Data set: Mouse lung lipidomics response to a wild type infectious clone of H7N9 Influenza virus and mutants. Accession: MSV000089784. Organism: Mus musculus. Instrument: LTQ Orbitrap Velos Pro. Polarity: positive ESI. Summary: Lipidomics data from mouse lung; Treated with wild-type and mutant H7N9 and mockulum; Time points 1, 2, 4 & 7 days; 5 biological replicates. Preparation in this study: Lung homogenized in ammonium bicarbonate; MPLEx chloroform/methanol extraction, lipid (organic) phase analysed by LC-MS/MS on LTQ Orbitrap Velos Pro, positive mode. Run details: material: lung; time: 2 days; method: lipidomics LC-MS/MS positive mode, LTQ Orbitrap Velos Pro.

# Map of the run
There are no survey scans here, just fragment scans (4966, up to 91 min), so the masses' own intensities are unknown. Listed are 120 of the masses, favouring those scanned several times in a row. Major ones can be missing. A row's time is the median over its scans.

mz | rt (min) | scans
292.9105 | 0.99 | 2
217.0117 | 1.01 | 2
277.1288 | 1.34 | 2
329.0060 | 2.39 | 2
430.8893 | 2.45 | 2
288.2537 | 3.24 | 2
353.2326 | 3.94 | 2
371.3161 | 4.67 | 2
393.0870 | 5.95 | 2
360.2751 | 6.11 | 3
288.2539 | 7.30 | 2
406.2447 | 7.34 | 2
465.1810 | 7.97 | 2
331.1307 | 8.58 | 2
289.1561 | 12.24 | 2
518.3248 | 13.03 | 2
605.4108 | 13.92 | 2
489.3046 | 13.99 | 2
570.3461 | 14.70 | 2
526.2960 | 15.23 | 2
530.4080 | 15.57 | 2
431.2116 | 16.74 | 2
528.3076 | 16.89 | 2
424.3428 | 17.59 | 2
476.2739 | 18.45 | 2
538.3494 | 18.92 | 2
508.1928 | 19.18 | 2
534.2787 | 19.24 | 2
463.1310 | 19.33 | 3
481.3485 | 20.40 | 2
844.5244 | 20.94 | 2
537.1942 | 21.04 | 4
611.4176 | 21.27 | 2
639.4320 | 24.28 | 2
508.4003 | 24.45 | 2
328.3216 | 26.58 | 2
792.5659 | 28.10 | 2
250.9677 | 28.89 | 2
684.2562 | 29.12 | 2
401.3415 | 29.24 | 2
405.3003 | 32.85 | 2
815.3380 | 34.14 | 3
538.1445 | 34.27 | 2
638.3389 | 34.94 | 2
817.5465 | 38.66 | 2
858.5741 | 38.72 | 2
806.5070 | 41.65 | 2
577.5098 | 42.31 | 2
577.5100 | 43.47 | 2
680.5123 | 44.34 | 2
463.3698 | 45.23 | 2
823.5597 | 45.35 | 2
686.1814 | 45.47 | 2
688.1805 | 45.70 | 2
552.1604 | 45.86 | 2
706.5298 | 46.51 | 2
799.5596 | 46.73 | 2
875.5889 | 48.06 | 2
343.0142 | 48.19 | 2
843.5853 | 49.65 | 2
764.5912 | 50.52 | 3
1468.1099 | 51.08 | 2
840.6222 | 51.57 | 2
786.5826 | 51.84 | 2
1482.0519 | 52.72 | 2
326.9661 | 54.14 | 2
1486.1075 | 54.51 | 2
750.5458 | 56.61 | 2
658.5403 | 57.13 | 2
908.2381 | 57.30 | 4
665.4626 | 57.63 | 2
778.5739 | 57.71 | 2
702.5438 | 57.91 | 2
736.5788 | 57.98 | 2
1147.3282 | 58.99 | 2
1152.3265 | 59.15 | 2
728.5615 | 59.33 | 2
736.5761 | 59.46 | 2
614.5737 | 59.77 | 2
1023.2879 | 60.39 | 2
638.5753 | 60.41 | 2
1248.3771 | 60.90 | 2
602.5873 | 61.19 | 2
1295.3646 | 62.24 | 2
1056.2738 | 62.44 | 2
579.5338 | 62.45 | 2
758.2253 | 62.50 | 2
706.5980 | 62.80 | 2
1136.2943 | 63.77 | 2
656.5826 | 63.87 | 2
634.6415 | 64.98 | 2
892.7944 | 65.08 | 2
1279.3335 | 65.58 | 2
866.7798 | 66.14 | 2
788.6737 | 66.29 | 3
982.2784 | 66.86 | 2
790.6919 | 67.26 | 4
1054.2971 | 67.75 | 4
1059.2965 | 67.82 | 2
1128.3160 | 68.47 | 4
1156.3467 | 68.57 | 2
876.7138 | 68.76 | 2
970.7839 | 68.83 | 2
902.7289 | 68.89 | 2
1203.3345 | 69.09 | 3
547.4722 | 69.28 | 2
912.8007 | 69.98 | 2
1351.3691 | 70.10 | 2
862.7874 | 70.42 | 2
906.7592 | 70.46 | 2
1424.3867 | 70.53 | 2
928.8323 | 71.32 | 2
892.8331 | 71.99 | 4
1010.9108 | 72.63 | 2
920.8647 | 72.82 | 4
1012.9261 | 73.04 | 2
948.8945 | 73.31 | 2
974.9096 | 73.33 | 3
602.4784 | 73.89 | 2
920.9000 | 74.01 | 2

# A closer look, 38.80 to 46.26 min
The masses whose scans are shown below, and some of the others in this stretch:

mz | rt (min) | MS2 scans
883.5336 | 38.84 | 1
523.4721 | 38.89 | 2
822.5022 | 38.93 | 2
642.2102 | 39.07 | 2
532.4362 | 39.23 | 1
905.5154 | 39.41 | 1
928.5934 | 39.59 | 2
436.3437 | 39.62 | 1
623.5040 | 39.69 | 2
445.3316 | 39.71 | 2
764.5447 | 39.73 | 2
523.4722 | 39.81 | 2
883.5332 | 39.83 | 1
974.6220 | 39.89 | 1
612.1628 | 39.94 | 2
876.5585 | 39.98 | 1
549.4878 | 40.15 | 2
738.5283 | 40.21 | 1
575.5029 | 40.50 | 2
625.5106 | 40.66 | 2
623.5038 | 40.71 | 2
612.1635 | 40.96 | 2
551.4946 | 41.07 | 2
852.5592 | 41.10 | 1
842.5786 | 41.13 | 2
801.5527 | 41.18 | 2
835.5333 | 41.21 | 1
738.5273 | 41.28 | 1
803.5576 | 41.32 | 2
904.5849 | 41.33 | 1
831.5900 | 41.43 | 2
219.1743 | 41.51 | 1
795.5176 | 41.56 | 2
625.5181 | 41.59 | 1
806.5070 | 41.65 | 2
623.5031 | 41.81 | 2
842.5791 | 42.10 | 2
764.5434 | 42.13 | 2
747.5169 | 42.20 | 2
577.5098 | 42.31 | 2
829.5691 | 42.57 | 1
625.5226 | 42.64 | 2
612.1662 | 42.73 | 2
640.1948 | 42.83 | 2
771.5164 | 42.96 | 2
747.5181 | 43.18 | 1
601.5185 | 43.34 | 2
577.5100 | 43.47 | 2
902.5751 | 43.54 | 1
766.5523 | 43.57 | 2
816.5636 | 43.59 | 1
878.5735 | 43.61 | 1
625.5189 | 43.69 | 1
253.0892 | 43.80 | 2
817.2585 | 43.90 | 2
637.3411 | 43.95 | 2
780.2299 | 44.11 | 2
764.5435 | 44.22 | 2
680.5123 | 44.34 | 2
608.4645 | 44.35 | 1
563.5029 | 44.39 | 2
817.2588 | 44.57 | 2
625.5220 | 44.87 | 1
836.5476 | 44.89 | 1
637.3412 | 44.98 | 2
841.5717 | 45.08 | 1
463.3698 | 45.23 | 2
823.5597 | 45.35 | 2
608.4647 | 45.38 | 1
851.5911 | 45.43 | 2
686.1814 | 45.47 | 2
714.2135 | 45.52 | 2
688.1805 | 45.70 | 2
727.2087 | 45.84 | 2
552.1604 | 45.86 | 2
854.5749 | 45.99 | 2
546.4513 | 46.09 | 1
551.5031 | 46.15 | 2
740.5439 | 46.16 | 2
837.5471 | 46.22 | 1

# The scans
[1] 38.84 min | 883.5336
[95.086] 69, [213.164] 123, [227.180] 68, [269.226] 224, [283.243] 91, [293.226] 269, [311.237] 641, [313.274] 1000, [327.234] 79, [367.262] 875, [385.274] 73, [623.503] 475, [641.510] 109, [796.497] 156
[M+H]+ of PI 38:6, C47H79O13P.
Peak formulas, by exact mass:
95.086 = C7H11+
213.164 = C16H21+
227.180 = C17H23+
269.226 = C20H29+
283.243 = C21H31+
293.226 = C22H29+
311.237 = C22H31O+
313.274 = C19H37O3+
327.234 = C22H31O2+
367.262 = C18H40O5P+

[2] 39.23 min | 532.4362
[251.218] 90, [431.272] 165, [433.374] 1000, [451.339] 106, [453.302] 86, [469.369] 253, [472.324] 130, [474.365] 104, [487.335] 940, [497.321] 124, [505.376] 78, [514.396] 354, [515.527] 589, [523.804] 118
Tentative composition C33H58NO4+. Much of the strong signal is not assigned to this ion.

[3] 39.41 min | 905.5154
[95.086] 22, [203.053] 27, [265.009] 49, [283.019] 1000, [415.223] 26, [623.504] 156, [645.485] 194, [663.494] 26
[M+Na]+ of PI 38:6, C47H79O13P.
Peak formulas, by exact mass:
265.009 = C6H11NaO8P+
283.019 = C6H13NaO9P+

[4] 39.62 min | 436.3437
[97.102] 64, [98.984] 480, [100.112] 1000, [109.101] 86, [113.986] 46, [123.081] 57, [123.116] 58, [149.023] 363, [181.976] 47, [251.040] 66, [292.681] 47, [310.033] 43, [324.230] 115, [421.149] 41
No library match. No confident formula. Small ions: 123.081 C8H11O+, 109.101 C8H13+, 100.112 C6H14N+, 97.102 C7H13+.

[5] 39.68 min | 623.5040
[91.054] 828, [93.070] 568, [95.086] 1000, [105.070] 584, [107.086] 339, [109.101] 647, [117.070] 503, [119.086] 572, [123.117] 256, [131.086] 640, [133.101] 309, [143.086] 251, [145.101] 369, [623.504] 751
Ion C41H67O4+, likely [M+H-H2O]+ of C41H68O5; structure open. Likely class: Glycerolipids.
Peak formulas, by exact mass:
91.054 = C7H7+
93.070 = C7H9+
95.086 = C7H11+
105.070 = C8H9+
107.086 = C8H11+
109.101 = C8H13+
117.070 = C9H9+
119.086 = C9H11+
123.117 = C9H15+
131.086 = C10H11+
133.101 = C10H13+
143.086 = C11H11+
145.101 = C11H13+
623.504 = precursor

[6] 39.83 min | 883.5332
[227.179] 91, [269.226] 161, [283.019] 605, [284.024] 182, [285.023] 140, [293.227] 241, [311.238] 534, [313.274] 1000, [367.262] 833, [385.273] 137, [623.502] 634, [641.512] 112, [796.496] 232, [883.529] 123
[M+H]+ of PI 38:6, C47H79O13P.
Peak formulas, by exact mass:
293.227 = C22H29+
311.238 = C22H31O+
313.274 = C19H37O3+
883.529 = precursor

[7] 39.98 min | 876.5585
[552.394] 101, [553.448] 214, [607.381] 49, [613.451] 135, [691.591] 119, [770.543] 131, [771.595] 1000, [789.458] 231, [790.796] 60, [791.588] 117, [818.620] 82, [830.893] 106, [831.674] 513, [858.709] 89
Tentative composition C45H83NO13P+. This ion alone may not settle the call.

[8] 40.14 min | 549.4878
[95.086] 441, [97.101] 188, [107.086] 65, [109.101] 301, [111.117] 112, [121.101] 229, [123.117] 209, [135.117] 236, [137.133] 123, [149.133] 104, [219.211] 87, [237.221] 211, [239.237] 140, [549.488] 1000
Ion C35H65O4+, likely [M+H-H2O]+ of C35H66O5; structure open.
Peak formulas, by exact mass:
95.086 = C7H11+
97.101 = C7H13+
107.086 = C8H11+
109.101 = C8H13+
111.117 = C8H15+
121.101 = C9H13+
123.117 = C9H15+
135.117 = C10H15+
137.133 = C10H17+
149.133 = C11H17+
219.211 = C16H27+
237.221 = C16H29O+
239.237 = C16H31O+
549.488 = precursor

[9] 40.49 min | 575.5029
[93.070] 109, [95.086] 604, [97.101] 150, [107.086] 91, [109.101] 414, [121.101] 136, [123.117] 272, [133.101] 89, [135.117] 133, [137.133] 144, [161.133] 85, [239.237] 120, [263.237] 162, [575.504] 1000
Ion formula C37H67O4+; adduct and structure open. Likely class: Glycerolipids.
Peak formulas, by exact mass:
93.070 = C7H9+
95.086 = C7H11+
97.101 = C7H13+
107.086 = C8H11+
109.101 = C8H13+
121.101 = C9H13+
123.117 = C9H15+
133.101 = C10H13+
135.117 = C10H15+
137.133 = C10H17+
161.133 = C12H17+
239.237 = C16H31O+
263.237 = C18H31O+
575.504 = precursor

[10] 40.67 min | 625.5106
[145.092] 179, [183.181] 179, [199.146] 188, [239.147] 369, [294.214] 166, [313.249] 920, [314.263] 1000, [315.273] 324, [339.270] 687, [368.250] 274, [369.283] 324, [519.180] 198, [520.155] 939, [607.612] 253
Tentative composition C41H67O4+. The selected precursor is its M+2 isotope peak.

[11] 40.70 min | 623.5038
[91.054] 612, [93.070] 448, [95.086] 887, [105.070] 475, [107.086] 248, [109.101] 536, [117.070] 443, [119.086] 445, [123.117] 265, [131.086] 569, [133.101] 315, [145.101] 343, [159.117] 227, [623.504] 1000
Ion C41H67O4+, likely [M+H-H2O]+ of C41H68O5; structure open. Likely class: Glycerolipids.
Peak formulas, by exact mass:
91.054 = C7H7+
93.070 = C7H9+
95.086 = C7H11+
105.070 = C8H9+
107.086 = C8H11+
109.101 = C8H13+
117.070 = C9H9+
119.086 = C9H11+
123.117 = C9H15+
131.086 = C10H11+
133.101 = C10H13+
145.101 = C11H13+
159.117 = C12H15+
623.504 = precursor

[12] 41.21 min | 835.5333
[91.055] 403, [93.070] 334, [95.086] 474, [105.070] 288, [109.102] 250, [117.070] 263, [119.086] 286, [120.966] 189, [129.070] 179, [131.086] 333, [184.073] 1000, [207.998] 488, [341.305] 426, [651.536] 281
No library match. No confident formula. Small ions: 131.086 C10H11+, 129.070 C10H9+, 119.086 C9H11+, 117.070 C9H9+, 109.102 C8H13+, 105.070 C8H9+, 95.086 C7H11+, 93.070 C7H9+, 91.055 C7H7+. Commonly read as 91.055 (benzyl or tropylium), though other structures fit.

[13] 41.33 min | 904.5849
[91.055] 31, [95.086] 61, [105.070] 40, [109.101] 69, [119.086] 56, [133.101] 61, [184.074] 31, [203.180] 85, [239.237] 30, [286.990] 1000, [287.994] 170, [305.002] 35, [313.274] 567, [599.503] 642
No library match. No confident formula. Small ions: 133.101 C10H13+, 119.086 C9H11+, 109.101 C8H13+, 95.086 C7H11+.

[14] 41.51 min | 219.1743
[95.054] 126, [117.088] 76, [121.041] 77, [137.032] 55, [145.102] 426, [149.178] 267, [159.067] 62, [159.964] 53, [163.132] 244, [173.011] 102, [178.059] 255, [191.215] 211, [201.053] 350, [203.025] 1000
Tentative composition C15H23O+. Much of the strong signal is not assigned to this ion.

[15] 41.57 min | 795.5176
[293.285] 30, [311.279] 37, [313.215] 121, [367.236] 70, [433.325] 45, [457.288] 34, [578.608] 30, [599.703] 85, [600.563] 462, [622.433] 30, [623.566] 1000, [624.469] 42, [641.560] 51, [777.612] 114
Ion C44H76O10P+, likely [M+H-H2O]+ of C44H77O11P; structure open. Likely class: Glycerophospholipids. This scan alone may not settle the call.
Peak formulas, by exact mass:
313.215 = C14H34O5P+

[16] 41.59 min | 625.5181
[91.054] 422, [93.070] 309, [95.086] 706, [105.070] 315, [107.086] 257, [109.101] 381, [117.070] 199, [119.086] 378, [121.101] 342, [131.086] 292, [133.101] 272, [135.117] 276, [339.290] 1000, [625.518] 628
Ion C41H69O4+, likely [M+H-H2O]+ of C41H70O5; structure open. Likely class: Glycerolipids.
Peak formulas, by exact mass:
91.054 = C7H7+
93.070 = C7H9+
95.086 = C7H11+
105.070 = C8H9+
107.086 = C8H11+
109.101 = C8H13+
117.070 = C9H9+
119.086 = C9H11+
121.101 = C9H13+
131.086 = C10H11+
133.101 = C10H13+
135.117 = C10H15+
339.290 = C21H39O3+
625.518 = precursor

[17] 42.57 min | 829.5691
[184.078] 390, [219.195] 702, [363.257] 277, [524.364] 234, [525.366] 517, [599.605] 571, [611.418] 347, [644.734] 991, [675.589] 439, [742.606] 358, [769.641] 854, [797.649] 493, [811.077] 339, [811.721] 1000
Tentative composition C44H82N2O10P+. Much of the strong signal is not assigned to this ion.

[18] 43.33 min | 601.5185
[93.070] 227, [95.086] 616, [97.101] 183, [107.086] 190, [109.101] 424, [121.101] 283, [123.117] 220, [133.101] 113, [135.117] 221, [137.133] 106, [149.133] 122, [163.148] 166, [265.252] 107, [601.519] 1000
Ion C39H69O4+, likely [M+H-H2O]+ of C39H70O5; structure open. Likely class: Glycerolipids.
Peak formulas, by exact mass:
93.070 = C7H9+
95.086 = C7H11+
97.101 = C7H13+
107.086 = C8H11+
109.101 = C8H13+
121.101 = C9H13+
123.117 = C9H15+
133.101 = C10H13+
135.117 = C10H15+
137.133 = C10H17+
149.133 = C11H17+
163.148 = C12H19+
265.252 = C18H33O+
601.519 = precursor

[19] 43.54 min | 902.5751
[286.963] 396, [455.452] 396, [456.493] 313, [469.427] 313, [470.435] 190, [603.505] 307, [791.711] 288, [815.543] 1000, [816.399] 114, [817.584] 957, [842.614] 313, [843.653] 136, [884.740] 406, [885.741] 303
Tentative composition C47H85NO13P+.
Peak formulas, by exact mass:
469.427 = C29H57O4+
470.435 = C32H56NO+
815.543 = C44H80O11P+ (C3H5NO2 lost)
817.584 = C44H84NO10P+•

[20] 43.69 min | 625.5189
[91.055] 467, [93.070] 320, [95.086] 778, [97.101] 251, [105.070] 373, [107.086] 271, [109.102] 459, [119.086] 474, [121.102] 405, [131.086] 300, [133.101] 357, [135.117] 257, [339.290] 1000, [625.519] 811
Ion C41H69O4+, likely [M+H-H2O]+ of C41H70O5; structure open. Likely class: Glycerolipids.
Peak formulas, by exact mass:
91.055 = C7H7+
93.070 = C7H9+
95.086 = C7H11+
97.101 = C7H13+
105.070 = C8H9+
107.086 = C8H11+
109.102 = C8H13+
119.086 = C9H11+
121.102 = C9H13+
131.086 = C10H11+
133.101 = C10H13+
135.117 = C10H15+
339.290 = C21H39O3+
625.519 = precursor

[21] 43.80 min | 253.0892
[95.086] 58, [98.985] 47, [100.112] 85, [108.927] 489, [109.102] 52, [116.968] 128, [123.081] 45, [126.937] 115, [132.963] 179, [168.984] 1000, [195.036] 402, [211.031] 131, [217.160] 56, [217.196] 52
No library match. No confident formula. Small ions: 109.102 C8H13+, 95.086 C7H11+.

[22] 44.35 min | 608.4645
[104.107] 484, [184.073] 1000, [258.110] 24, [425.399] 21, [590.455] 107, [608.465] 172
LPC 24:0, C32H66NO7P, [M+H]+; lysophosphatidylcholine by its class-specific fragments. Branching and the place of the chain on the backbone are not determined.
Peak formulas, by exact mass:
104.107 = C5H14NO+
184.073 = C5H15NO4P+
590.455 = C32H65NO6P+ (H2O lost)
608.465 = precursor

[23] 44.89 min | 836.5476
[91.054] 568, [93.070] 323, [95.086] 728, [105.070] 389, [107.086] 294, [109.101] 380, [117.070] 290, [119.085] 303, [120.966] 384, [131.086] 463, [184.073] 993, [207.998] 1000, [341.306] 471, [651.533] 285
[M+H]+ of PS 40:6, C46H78NO10P.
Peak formulas, by exact mass:
91.054 = C7H7+
93.070 = C7H9+
95.086 = C7H11+
105.070 = C8H9+
107.086 = C8H11+
109.101 = C8H13+
117.070 = C9H9+
119.085 = C9H11+
131.086 = C10H11+
184.073 = C5H15NO4P+
341.306 = C21H41O3+

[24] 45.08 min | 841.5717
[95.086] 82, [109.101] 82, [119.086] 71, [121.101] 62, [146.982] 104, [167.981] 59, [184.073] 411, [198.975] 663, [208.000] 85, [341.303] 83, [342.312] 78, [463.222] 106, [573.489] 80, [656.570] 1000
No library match. No confident formula. Small ions: 121.101 C9H13+, 119.086 C9H11+, 109.101 C8H13+, 95.086 C7H11+.

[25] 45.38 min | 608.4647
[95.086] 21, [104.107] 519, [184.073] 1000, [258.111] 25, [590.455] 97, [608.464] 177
Fragments are those of a lysophosphatidylcholine. Mass fits LPC 24:0, C32H66NO7P, as [M+H]+. Branching and the place of the chain on the backbone are not determined.
Peak formulas, by exact mass:
104.107 = C5H14NO+
184.073 = C5H15NO4P+
590.455 = C32H65NO6P+ (H2O lost)
608.464 = precursor

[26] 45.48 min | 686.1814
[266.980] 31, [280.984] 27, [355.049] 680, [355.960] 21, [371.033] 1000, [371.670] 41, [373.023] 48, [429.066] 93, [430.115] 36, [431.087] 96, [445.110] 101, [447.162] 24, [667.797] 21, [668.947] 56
Reads as siloxane background ion. This scan alone may not settle the call.

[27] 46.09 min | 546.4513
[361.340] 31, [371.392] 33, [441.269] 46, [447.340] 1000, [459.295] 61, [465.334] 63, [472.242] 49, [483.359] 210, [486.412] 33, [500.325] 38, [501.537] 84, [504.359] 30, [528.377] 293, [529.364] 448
Ion formula C34H60NO4+; adduct and structure open. This scan alone may not settle the call. Much of the strong signal is not assigned to this ion.

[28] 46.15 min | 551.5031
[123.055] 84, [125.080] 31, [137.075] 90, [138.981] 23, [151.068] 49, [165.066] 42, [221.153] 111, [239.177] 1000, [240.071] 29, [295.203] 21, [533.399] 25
Ion formula C35H67O4+; adduct and structure open. This scan alone may not settle the call.

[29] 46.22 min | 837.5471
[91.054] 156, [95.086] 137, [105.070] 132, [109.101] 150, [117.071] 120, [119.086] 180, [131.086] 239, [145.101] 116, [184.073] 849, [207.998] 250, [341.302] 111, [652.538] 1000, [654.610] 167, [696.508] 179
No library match. No confident formula. Small ions: 145.101 C11H13+, 131.086 C10H11+, 119.086 C9H11+, 117.071 C9H9+, 109.101 C8H13+, 105.070 C8H9+, 95.086 C7H11+, 91.054 C7H7+. Commonly read as 91.054 (benzyl or tropylium), though other structures fit.

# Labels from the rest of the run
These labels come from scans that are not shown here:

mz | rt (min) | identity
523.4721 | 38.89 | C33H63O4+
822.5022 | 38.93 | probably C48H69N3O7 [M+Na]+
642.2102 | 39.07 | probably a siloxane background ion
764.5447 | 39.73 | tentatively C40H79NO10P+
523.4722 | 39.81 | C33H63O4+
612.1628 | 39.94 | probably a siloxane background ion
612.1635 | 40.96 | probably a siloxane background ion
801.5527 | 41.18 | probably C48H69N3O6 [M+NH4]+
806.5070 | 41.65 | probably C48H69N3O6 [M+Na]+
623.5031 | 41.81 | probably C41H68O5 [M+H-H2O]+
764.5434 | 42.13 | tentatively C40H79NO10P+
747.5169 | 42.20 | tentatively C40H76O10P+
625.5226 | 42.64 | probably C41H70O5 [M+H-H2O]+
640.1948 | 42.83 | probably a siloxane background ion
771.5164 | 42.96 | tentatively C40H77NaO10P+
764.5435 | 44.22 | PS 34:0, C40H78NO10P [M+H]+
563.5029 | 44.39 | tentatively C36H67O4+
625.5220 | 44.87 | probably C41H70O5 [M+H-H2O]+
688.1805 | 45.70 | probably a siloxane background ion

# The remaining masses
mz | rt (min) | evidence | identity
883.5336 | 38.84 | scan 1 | PI 38:6, C47H79O13P [M+H]+
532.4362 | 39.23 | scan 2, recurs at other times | tentatively C33H58NO4+ (the spectrum may be mixed) (perhaps background, or a peak's tail)
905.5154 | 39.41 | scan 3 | PI 38:6, C47H79O13P [M+Na]+
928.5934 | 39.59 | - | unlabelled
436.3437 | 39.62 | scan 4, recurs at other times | unlabelled (perhaps background, or a peak's tail)
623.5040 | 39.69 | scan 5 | probably C41H68O5 [M+H-H2O]+
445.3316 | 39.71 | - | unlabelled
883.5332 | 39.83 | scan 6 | PI 38:6, C47H79O13P [M+H]+
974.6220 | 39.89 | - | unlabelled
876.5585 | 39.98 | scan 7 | tentatively C45H83NO13P+
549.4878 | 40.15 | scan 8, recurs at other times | probably C35H66O5 [M+H-H2O]+ (perhaps background, or a peak's tail)
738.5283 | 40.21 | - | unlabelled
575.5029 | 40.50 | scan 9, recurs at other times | C37H67O4+ (perhaps background, or a peak's tail)
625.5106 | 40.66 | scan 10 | perhaps an isotope peak of C41H67O4+
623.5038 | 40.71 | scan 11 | probably C41H68O5 [M+H-H2O]+
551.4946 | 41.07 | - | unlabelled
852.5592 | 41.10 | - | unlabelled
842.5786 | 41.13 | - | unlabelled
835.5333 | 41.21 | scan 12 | unlabelled
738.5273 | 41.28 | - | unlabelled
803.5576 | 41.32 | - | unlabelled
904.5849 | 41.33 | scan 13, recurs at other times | unlabelled (perhaps background, or a peak's tail)
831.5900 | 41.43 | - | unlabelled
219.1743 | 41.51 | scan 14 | tentatively C15H23O+ (the spectrum may be mixed)
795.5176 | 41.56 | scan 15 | probably C44H77O11P [M+H-H2O]+
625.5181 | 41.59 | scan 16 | probably C41H70O5 [M+H-H2O]+
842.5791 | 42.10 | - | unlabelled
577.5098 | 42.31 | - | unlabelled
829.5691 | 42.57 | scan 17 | tentatively C44H82N2O10P+ (the spectrum may be mixed)
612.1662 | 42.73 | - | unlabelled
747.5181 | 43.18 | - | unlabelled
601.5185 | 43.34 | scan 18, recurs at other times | probably C39H70O5 [M+H-H2O]+ (perhaps background, or a peak's tail)
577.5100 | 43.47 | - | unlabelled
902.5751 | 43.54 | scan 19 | tentatively C47H85NO13P+
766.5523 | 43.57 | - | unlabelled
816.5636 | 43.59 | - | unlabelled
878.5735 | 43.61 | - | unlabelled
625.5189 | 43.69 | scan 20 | probably C41H70O5 [M+H-H2O]+
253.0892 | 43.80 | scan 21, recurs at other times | unlabelled (perhaps background, or a peak's tail)
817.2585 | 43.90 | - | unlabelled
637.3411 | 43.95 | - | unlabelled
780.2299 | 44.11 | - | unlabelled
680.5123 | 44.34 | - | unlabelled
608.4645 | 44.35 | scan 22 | LPC 24:0, C32H66NO7P [M+H]+
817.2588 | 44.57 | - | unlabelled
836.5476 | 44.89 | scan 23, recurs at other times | PS 40:6, C46H78NO10P [M+H]+ (perhaps background, or a peak's tail)
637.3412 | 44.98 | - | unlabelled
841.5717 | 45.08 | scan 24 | unlabelled
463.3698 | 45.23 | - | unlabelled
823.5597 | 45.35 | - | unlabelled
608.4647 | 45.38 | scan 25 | LPC 24:0, C32H66NO7P [M+H]+
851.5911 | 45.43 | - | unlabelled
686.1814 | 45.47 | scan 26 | probably a siloxane background ion
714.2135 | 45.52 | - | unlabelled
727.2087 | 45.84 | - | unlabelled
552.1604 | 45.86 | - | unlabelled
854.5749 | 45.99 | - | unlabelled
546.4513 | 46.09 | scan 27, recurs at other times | probably C34H60NO4+ (the spectrum may be mixed) (perhaps background, or a peak's tail)
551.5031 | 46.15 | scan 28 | probably C35H67O4+
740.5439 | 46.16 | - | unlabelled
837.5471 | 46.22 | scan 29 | unlabelled